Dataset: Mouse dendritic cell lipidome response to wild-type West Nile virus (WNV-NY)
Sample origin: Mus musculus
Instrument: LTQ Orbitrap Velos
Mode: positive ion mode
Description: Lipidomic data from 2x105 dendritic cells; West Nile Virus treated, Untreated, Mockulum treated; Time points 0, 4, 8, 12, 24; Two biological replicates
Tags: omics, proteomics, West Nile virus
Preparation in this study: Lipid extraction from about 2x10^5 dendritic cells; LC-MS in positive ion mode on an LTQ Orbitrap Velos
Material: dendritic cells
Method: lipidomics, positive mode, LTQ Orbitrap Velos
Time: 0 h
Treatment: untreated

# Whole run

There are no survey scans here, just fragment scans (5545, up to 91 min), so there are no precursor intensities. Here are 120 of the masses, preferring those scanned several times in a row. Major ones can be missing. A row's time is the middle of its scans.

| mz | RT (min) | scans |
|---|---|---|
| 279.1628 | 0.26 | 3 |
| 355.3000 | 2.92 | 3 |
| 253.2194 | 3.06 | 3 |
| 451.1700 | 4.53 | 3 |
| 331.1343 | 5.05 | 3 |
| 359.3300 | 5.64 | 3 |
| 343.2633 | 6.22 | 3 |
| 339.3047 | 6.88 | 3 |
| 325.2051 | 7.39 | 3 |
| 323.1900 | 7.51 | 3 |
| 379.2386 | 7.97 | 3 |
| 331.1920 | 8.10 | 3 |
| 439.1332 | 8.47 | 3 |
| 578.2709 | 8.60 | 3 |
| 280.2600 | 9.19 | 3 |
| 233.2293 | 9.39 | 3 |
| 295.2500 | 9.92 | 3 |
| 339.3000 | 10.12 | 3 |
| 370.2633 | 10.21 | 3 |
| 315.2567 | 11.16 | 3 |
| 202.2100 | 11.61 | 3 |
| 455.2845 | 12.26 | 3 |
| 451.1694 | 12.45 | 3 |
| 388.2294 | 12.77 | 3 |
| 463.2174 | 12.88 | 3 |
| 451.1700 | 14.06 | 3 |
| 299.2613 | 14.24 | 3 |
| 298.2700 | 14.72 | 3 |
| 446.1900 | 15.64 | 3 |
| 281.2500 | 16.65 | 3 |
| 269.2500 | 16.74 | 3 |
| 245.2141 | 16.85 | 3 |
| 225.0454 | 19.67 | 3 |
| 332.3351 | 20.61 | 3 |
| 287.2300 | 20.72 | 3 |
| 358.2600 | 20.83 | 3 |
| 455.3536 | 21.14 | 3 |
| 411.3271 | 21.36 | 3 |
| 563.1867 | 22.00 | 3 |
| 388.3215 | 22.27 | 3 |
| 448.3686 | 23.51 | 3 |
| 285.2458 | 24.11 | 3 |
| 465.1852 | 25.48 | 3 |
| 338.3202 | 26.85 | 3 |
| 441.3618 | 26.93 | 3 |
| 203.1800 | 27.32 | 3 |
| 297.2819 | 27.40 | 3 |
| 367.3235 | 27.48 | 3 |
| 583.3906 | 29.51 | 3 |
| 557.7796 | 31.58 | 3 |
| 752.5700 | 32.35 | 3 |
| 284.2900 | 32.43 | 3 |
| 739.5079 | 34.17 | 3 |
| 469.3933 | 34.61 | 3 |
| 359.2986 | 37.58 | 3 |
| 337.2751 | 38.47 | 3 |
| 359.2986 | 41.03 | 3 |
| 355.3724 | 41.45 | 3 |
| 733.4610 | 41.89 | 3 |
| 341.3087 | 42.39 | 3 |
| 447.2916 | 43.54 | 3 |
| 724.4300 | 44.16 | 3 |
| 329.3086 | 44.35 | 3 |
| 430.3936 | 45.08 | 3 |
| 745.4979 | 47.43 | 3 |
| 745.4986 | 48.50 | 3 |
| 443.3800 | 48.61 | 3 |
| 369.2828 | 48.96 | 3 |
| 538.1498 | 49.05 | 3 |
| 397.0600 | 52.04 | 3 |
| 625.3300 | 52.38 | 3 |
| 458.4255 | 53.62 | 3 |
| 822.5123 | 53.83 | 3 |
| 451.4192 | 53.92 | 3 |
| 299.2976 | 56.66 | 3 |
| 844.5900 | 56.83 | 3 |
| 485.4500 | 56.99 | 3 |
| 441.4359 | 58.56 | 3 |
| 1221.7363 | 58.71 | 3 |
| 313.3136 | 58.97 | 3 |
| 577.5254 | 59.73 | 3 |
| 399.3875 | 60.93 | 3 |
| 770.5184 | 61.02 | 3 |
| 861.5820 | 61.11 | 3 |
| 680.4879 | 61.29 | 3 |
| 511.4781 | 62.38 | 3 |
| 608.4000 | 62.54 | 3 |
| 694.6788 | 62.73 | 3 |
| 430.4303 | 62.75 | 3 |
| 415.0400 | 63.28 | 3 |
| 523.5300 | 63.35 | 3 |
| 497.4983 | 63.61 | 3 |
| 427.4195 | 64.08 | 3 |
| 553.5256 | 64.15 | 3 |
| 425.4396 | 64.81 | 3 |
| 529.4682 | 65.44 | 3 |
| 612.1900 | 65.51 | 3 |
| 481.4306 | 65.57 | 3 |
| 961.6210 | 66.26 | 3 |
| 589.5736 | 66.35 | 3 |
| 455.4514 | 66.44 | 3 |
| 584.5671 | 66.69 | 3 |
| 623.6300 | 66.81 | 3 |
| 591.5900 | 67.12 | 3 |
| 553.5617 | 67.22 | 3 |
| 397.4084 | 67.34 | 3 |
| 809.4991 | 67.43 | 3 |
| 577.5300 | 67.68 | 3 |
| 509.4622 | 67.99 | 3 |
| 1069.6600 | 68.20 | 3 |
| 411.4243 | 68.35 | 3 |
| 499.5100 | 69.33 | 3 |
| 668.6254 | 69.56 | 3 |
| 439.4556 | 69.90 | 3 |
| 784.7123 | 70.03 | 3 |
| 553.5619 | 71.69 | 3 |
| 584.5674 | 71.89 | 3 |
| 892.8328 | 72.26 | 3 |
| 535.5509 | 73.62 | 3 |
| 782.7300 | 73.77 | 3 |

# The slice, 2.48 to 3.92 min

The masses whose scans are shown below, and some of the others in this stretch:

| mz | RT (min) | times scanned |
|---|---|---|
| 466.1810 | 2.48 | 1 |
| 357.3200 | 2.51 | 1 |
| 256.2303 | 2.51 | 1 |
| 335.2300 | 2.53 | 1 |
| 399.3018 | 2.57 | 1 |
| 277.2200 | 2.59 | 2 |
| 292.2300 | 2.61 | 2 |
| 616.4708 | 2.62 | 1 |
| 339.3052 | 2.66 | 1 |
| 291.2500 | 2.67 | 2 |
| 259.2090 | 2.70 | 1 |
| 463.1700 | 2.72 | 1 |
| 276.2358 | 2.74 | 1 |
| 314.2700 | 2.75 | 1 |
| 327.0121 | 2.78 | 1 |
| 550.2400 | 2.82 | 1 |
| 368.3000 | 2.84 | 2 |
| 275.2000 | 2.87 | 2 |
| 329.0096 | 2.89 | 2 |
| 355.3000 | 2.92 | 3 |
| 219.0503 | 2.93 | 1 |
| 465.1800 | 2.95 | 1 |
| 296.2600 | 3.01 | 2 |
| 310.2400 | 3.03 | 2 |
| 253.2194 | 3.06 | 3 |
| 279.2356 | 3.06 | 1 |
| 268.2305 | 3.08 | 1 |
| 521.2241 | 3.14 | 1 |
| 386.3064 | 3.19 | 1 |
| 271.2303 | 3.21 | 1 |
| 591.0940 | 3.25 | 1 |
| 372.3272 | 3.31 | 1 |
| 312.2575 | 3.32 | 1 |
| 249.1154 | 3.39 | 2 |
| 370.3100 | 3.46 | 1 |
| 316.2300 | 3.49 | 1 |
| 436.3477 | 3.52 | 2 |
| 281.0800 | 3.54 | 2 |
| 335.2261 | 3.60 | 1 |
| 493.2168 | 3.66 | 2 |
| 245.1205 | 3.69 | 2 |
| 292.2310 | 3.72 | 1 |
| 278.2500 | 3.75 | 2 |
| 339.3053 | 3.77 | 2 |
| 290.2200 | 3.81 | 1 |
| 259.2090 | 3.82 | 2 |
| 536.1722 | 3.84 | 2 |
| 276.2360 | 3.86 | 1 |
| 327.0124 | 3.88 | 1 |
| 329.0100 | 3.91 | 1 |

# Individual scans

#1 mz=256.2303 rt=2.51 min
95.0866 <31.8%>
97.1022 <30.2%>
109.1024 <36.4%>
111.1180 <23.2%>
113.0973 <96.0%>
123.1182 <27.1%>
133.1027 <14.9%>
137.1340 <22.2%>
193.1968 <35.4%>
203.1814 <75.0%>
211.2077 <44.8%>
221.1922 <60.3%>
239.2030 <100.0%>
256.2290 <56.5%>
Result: Ion formula C15H30NO2+; adduct and structure open.
Peak formulas, by exact mass:
- 95.0866 = C7H11+
- 97.1022 = C7H13+
- 109.1024 = C8H13+
- 111.1180 = C8H15+
- 113.0973 = C7H13O+
- 123.1182 = C9H15+
- 133.1027 = C10H13+
- 137.1340 = C10H17+
- 193.1968 = C14H25+
- 203.1814 = C15H23+
- 211.2077 = C14H27O+
- 221.1922 = C15H25O+
- 239.2030 = C15H27O2+
- 256.2290 = C15H30NO2+ (precursor)

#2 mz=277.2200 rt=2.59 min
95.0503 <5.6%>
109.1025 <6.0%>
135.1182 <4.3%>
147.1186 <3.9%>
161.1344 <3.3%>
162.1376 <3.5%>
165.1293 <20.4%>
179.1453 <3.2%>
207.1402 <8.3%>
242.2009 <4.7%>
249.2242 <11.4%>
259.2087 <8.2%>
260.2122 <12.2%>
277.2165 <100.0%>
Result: Ion formula C18H29O2+; adduct and structure open.
Peak formulas, by exact mass:
- 95.0503 = C6H7O+
- 109.1025 = C8H13+
- 135.1182 = C10H15+
- 147.1186 = C11H15+
- 161.1344 = C12H17+
- 165.1293 = C11H17O+
- 179.1453 = C12H19O+
- 207.1402 = C13H19O2+
- 249.2242 = C17H29O+
- 259.2087 = C18H27O+
- 277.2165 = C18H29O2+ (precursor)

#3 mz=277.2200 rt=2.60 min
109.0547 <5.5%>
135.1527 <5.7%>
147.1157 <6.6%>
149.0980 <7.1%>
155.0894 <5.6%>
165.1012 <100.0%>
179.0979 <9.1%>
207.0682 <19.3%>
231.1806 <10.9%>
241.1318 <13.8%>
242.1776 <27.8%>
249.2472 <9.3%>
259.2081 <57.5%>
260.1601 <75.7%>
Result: Ion formula C18H29O2+; adduct and structure open. This scan alone may not settle the call. Some main peaks are unassigned, so the spectrum may be mixed.

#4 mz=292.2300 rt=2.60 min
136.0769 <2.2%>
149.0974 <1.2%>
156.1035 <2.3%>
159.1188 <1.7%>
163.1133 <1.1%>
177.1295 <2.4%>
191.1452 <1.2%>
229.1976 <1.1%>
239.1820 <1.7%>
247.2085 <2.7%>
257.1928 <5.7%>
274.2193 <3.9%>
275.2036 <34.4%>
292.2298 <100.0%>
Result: Ion formula C18H30NO2+; adduct and structure open.
Peak formulas, by exact mass:
- 136.0769 = C8H10NO+
- 156.1035 = C8H14NO2+
- 159.1188 = C12H15+
- 177.1295 = C12H17O+
- 239.1820 = C18H23+
- 247.2085 = C17H27O+
- 257.1928 = C18H25O+
- 274.2193 = C18H28NO+
- 275.2036 = C18H27O2+
- 292.2298 = C18H30NO2+ (precursor)

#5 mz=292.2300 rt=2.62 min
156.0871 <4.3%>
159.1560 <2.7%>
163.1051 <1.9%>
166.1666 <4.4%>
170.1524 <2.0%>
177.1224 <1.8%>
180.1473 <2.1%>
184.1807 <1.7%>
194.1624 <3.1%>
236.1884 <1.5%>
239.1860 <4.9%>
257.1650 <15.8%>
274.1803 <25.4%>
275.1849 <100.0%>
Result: Ion formula C18H30NO2+; adduct and structure open. This scan alone may not settle the call. Some main peaks are unassigned, so the spectrum may be mixed.

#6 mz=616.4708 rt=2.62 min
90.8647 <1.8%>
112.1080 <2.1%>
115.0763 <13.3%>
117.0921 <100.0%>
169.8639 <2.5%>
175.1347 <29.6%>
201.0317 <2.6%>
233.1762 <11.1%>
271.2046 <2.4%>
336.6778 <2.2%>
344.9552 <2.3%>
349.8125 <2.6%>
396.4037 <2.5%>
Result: [M+NH4]+ of C30H62O11: PPG (10), CC(O)COC(C)COC(C)COC(C)COC(C)COC(C)COC(C)COC(C)COC(C)COC(C)CO, or an isomer much like it. Likely class: Organooxygen compounds.
Peak formulas, by exact mass:
- 115.0763 = C6H11O2+
- 117.0921 = C6H13O2+
- 175.1347 = C9H19O3+
- 233.1762 = C12H25O4+
Chance of each structure for C30H62O11 [M+NH4]+:
- PPG (10), CC(O)COC(C)COC(C)COC(C)COC(C)COC(C)COC(C)COC(C)COC(C)COC(C)CO (0.35)
- CC(O)COC(C)COC(C)COC(C)COC(C)COCC(C)OCC(C)OCC(C)OCC(C)OCC(C)O (0.10)
- something else (0.55)

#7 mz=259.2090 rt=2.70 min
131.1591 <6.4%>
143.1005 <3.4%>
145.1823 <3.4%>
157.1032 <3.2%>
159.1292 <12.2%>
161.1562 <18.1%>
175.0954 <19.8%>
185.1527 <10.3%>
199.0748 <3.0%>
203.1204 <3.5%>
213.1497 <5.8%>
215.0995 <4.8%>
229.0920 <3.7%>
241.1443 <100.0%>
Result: Tentative composition C18H27O+. This ion alone may not settle the call. Some main peaks are unassigned, so the spectrum may be mixed.

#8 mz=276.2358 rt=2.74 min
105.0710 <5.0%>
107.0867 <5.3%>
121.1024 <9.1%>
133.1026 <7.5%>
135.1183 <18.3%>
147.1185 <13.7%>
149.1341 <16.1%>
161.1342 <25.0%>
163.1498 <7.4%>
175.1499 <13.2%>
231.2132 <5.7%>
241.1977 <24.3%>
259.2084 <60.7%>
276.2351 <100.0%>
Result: Ion formula C18H30NO+; adduct and structure open.
Peak formulas, by exact mass:
- 105.0710 = C8H9+
- 107.0867 = C8H11+
- 121.1024 = C9H13+
- 133.1026 = C10H13+
- 135.1183 = C10H15+
- 147.1185 = C11H15+
- 149.1341 = C11H17+
- 161.1342 = C12H17+
- 163.1498 = C12H19+
- 175.1499 = C13H19+
- 231.2132 = C17H27+
- 241.1977 = C18H25+
- 259.2084 = C18H27O+
- 276.2351 = C18H30NO+ (precursor)

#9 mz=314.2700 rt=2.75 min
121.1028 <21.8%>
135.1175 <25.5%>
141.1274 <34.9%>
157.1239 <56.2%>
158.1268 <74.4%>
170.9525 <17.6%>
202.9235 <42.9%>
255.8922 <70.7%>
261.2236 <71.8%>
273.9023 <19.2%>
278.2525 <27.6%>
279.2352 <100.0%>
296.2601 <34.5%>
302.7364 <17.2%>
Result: Ion formula C18H36NO3+; adduct and structure open.
Peak formulas, by exact mass:
- 121.1028 = C9H13+
- 135.1175 = C10H15+
- 141.1274 = C9H17O+
- 157.1239 = C9H17O2+
- 261.2236 = C18H29O+
- 278.2525 = C18H32NO+
- 279.2352 = C18H31O2+
- 296.2601 = C18H34NO2+

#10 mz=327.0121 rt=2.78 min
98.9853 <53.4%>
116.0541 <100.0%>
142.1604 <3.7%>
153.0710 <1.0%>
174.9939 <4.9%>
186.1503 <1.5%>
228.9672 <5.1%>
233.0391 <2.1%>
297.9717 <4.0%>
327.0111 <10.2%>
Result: Tentative composition C9H19Cl3O4P+. This scan alone may not settle the call. Some main peaks are unassigned, so the spectrum may be mixed.

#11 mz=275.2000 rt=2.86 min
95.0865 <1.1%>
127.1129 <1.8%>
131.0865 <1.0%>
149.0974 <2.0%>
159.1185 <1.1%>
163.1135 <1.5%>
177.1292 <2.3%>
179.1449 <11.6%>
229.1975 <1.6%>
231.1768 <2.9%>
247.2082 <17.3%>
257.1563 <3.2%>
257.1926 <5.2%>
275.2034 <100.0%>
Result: Tentative composition C18H27O2+.
Peak formulas, by exact mass:
- 95.0865 = C7H11+
- 127.1129 = C8H15O+
- 131.0865 = C10H11+
- 149.0974 = C10H13O+
- 159.1185 = C12H15+
- 163.1135 = C11H15O+
- 177.1292 = C12H17O+
- 179.1449 = C12H19O+
- 229.1975 = C17H25+
- 231.1768 = C16H23O+
- 247.2082 = C17H27O+
- 257.1926 = C18H25O+
- 275.2034 = C18H27O2+ (precursor)

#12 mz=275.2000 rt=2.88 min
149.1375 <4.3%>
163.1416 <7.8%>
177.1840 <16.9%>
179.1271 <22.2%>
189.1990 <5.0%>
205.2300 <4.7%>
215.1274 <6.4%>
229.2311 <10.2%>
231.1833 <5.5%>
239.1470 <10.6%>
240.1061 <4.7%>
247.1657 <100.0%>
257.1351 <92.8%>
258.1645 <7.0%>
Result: Tentative composition C18H27O2+. This scan alone may not settle the call. Some main peaks are unassigned, so the spectrum may be mixed.

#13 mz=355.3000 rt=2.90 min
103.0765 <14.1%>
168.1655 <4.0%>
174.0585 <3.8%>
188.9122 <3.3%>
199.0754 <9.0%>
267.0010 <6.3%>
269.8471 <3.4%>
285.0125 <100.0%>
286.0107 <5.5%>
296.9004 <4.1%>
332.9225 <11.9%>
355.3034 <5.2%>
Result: Reads as siloxane background ion.

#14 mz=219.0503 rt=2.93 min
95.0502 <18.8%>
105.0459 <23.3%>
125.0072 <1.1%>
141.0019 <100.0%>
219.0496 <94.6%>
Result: Ion C12H11O2S+, likely [M+H]+ of C12H10O2S; structure open. Likely class: Benzene and substituted derivatives.
Peak formulas, by exact mass:
- 95.0502 = C6H7O+
- 141.0019 = C6H5O2S+
- 219.0496 = C12H11O2S+ (precursor)
Chance of each structure for C12H10O2S [M+H]+:
- Diphenylsulfone, O=S(=O)(c1ccccc1)c1ccccc1 (0.44)
- something else (0.56)

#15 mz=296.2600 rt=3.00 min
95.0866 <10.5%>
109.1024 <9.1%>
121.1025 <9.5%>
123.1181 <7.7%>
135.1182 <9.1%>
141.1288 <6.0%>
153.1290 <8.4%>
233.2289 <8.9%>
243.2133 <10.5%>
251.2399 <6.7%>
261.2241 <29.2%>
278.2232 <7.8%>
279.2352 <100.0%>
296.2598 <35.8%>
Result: Tentative composition C18H34NO2+.
Peak formulas, by exact mass:
- 95.0866 = C7H11+
- 109.1024 = C8H13+
- 121.1025 = C9H13+
- 123.1181 = C9H15+
- 135.1182 = C10H15+
- 141.1288 = C9H17O+
- 153.1290 = C10H17O+
- 233.2289 = C17H29+
- 243.2133 = C18H27+
- 251.2399 = C17H31O+
- 261.2241 = C18H29O+
- 279.2352 = C18H31O2+
- 296.2598 = C18H34NO2+ (precursor)

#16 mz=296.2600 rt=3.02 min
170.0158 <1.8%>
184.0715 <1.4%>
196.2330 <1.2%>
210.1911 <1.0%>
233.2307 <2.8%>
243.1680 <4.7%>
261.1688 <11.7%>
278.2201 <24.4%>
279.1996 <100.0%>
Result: Tentative composition C18H34NO2+. This scan alone may not settle the call. Some main peaks are unassigned, so the spectrum may be mixed.

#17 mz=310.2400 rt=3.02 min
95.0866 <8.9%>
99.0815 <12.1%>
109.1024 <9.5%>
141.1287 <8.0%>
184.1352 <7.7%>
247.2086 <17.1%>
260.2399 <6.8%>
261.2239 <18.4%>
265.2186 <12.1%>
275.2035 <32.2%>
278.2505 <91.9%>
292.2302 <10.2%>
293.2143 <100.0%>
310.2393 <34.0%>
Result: Ion formula C18H32NO3+; adduct and structure open.
Peak formulas, by exact mass:
- 95.0866 = C7H11+
- 99.0815 = C6H11O+
- 109.1024 = C8H13+
- 141.1287 = C9H17O+
- 184.1352 = C10H18NO2+
- 247.2086 = C17H27O+
- 265.2186 = C17H29O2+
- 275.2035 = C18H27O2+
- 292.2302 = C18H30NO2+
- 293.2143 = C18H29O3+
- 310.2393 = C18H32NO3+ (precursor)

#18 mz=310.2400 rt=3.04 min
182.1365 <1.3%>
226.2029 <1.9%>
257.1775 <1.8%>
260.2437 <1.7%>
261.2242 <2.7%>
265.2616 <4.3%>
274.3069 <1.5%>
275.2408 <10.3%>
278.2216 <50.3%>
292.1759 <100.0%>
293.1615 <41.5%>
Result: Ion formula C18H32NO3+; adduct and structure open. This scan alone may not settle the call. Some main peaks are unassigned, so the spectrum may be mixed.

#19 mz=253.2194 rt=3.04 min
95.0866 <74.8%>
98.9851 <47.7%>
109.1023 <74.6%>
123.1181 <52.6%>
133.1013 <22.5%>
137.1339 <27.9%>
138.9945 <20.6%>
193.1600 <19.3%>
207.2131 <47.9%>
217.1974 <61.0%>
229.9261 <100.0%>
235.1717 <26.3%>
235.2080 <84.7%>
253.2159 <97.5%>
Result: Tentative composition C16H29O2+.
Peak formulas, by exact mass:
- 95.0866 = C7H11+
- 109.1023 = C8H13+
- 123.1181 = C9H15+
- 133.1013 = C10H13+
- 137.1339 = C10H17+
- 193.1600 = C13H21O+
- 207.2131 = C15H27+
- 217.1974 = C16H25+
- 235.2080 = C16H27O+
- 253.2159 = C16H29O2+ (precursor)

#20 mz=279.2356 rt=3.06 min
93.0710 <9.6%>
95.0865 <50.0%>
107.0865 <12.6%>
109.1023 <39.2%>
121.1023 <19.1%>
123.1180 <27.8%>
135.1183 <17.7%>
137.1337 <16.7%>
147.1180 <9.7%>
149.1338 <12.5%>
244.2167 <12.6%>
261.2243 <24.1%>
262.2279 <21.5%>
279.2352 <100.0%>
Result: Tentative composition C18H31O2+.
Peak formulas, by exact mass:
- 93.0710 = C7H9+
- 95.0865 = C7H11+
- 107.0865 = C8H11+
- 109.1023 = C8H13+
- 121.1023 = C9H13+
- 123.1180 = C9H15+
- 135.1183 = C10H15+
- 137.1337 = C10H17+
- 147.1180 = C11H15+
- 149.1338 = C11H17+
- 261.2243 = C18H29O+
- 279.2352 = C18H31O2+ (precursor)

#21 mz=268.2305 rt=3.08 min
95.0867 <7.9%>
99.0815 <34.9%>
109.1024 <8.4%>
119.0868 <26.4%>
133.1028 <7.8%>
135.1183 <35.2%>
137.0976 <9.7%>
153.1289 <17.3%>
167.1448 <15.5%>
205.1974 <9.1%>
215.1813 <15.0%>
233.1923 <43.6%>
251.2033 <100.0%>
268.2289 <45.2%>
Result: Ion formula C16H30NO2+; adduct and structure open.
Peak formulas, by exact mass:
- 95.0867 = C7H11+
- 99.0815 = C6H11O+
- 109.1024 = C8H13+
- 119.0868 = C9H11+
- 133.1028 = C10H13+
- 135.1183 = C10H15+
- 137.0976 = C9H13O+
- 153.1289 = C10H17O+
- 167.1448 = C11H19O+
- 205.1974 = C15H25+
- 215.1813 = C16H23+
- 233.1923 = C16H25O+
- 251.2033 = C16H27O2+
- 268.2289 = C16H30NO2+ (precursor)

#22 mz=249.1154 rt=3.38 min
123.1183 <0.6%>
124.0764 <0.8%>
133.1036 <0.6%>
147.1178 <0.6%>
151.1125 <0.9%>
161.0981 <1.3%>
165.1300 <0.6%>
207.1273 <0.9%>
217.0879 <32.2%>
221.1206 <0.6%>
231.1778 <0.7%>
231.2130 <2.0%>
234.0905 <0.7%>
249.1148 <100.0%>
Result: Tentative composition C14H17O4+.
Peak formulas, by exact mass:
- 217.0879 = C13H13O3+
- 249.1148 = C14H17O4+ (precursor)

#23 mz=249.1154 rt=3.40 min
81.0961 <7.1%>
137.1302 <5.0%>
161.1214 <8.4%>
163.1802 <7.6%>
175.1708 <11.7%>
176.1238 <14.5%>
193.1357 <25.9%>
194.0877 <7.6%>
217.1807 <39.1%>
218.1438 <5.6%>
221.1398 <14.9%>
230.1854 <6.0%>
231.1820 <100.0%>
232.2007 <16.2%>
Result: Tentative composition C14H17O4+. This scan alone may not settle the call. Some main peaks are unassigned, so the spectrum may be mixed.

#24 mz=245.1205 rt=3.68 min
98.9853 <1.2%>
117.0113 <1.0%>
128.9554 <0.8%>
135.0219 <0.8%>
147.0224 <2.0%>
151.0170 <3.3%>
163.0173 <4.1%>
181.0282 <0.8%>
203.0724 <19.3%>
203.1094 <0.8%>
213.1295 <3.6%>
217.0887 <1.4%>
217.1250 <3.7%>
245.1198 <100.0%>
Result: Tentative composition C15H17O3+.
Peak formulas, by exact mass:
- 203.0724 = C12H11O3+
- 203.1094 = C13H15O2+
- 217.0887 = C13H13O3+
- 217.1250 = C14H17O2+
- 245.1198 = C15H17O3+ (precursor)

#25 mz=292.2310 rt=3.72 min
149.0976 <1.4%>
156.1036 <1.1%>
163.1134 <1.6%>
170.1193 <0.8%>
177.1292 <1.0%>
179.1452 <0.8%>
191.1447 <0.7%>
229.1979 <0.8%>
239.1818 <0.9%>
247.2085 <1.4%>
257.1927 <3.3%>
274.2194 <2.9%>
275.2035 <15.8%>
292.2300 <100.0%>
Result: Ion formula C18H30NO2+; adduct and structure open.
Peak formulas, by exact mass:
- 149.0976 = C10H13O+
- 156.1036 = C8H14NO2+
- 163.1134 = C11H15O+
- 170.1193 = C9H16NO2+
- 177.1292 = C12H17O+
- 179.1452 = C12H19O+
- 191.1447 = C13H19O+
- 229.1979 = C17H25+
- 239.1818 = C18H23+
- 247.2085 = C17H27O+
- 257.1927 = C18H25O+
- 274.2194 = C18H28NO+
- 275.2035 = C18H27O2+
- 292.2300 = C18H30NO2+ (precursor)

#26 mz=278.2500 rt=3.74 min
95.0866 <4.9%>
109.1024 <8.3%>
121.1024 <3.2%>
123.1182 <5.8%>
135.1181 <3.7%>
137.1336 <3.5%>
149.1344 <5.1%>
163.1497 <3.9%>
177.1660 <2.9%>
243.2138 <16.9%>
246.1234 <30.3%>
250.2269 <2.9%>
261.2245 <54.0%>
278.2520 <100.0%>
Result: Ion formula C18H32NO+; adduct and structure open.
Peak formulas, by exact mass:
- 95.0866 = C7H11+
- 109.1024 = C8H13+
- 121.1024 = C9H13+
- 123.1182 = C9H15+
- 135.1181 = C10H15+
- 137.1336 = C10H17+
- 149.1344 = C11H17+
- 163.1497 = C12H19+
- 177.1660 = C13H21+
- 243.2138 = C18H27+
- 261.2245 = C18H29O+
- 278.2520 = C18H32NO+ (precursor)

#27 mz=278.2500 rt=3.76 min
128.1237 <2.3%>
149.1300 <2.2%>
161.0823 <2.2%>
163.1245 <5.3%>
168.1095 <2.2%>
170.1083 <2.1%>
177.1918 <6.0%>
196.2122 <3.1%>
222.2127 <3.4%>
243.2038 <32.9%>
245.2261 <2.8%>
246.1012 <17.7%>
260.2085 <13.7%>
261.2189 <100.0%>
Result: Ion formula C18H32NO+; adduct and structure open. This scan alone may not settle the call.

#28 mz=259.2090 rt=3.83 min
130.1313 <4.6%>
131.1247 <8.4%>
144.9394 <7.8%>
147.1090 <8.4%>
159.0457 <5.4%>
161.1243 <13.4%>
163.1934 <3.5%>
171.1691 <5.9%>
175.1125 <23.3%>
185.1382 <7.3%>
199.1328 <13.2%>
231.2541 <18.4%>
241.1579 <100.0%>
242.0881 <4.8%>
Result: Tentative composition C18H27O+. This scan alone may not settle the call. Some main peaks are unassigned, so the spectrum may be mixed.

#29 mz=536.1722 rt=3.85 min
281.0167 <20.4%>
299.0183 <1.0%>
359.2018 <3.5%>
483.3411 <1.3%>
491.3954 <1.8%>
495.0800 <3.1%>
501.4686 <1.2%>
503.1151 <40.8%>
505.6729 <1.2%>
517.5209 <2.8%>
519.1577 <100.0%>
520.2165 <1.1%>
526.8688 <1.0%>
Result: Reads as siloxane background ion. This scan alone may not settle the call.

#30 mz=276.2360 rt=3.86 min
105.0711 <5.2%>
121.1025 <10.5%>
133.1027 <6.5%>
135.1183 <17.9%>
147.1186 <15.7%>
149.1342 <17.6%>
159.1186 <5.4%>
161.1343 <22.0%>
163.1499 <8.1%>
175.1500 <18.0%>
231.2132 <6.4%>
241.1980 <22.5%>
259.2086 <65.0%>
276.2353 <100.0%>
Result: Ion formula C18H30NO+; adduct and structure open.
Peak formulas, by exact mass:
- 105.0711 = C8H9+
- 121.1025 = C9H13+
- 133.1027 = C10H13+
- 135.1183 = C10H15+
- 147.1186 = C11H15+
- 149.1342 = C11H17+
- 159.1186 = C12H15+
- 161.1343 = C12H17+
- 163.1499 = C12H19+
- 175.1500 = C13H19+
- 231.2132 = C17H27+
- 241.1980 = C18H25+
- 259.2086 = C18H27O+
- 276.2353 = C18H30NO+ (precursor)

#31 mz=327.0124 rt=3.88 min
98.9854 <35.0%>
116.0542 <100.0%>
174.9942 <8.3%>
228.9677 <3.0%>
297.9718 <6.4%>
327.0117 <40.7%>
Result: Ion C9H19Cl3O4P+, likely [M+H]+ of C9H18Cl3O4P; structure open. Some main peaks are unassigned, so the spectrum may be mixed.

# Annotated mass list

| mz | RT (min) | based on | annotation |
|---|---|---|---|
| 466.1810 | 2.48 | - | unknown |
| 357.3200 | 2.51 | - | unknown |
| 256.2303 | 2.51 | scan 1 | C15H30NO2+ |
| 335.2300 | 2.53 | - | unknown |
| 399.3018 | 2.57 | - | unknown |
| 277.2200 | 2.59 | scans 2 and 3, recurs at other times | C18H29O2+ (perhaps background, or a peak's tail) |
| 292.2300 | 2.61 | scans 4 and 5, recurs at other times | C18H30NO2+ (perhaps background, or a peak's tail) |
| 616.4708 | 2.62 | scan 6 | PPG (10) or an isomer, C30H62O11 [M+NH4]+, usually a lab contaminant |
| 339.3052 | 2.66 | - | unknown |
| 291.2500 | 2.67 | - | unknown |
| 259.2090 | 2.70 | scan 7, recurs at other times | tentatively C18H27O+ (the spectrum may be mixed) (perhaps background, or a peak's tail) |
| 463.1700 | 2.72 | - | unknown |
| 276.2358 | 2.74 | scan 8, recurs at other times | C18H30NO+ (perhaps background, or a peak's tail) |
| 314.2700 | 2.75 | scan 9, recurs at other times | C18H36NO3+ (perhaps background, or a peak's tail) |
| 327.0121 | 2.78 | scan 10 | tentatively C9H19Cl3O4P+ (the spectrum may be mixed) |
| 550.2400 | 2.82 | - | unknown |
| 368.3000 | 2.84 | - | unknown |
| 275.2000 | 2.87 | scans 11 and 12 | tentatively C18H27O2+ |
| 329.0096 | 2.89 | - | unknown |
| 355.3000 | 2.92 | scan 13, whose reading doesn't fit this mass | unknown |
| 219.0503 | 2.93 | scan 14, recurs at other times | probably C12H10O2S [M+H]+ (perhaps background, or a peak's tail) |
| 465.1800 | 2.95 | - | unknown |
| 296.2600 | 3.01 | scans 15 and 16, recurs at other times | tentatively C18H34NO2+ (perhaps background, or a peak's tail) |
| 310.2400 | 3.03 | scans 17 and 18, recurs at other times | C18H32NO3+ (perhaps background, or a peak's tail) |
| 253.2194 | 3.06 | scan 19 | tentatively C16H29O2+ |
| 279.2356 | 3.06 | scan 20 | tentatively C18H31O2+ |
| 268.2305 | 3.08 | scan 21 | C16H30NO2+ |
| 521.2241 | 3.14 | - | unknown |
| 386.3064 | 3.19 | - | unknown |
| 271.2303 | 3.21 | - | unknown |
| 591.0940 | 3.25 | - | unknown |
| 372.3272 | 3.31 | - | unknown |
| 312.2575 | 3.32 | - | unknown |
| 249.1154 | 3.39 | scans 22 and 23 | tentatively C14H17O4+ |
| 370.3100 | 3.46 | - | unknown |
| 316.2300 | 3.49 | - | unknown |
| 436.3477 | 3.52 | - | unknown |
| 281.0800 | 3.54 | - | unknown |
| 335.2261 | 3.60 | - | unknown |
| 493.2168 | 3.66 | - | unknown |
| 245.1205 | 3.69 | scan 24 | tentatively C15H17O3+ |
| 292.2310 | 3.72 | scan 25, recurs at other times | C18H30NO2+ (perhaps background, or a peak's tail) |
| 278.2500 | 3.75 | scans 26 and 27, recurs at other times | C18H32NO+ (perhaps background, or a peak's tail) |
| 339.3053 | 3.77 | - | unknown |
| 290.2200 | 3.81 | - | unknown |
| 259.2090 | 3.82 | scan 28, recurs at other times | tentatively C18H27O+ (the spectrum may be mixed) (perhaps background, or a peak's tail) |
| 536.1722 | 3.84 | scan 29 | probably a siloxane background ion |
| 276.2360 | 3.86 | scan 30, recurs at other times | C18H30NO+ (perhaps background, or a peak's tail) |
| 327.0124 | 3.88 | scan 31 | probably C9H18Cl3O4P [M+H]+ (the spectrum may be mixed) |
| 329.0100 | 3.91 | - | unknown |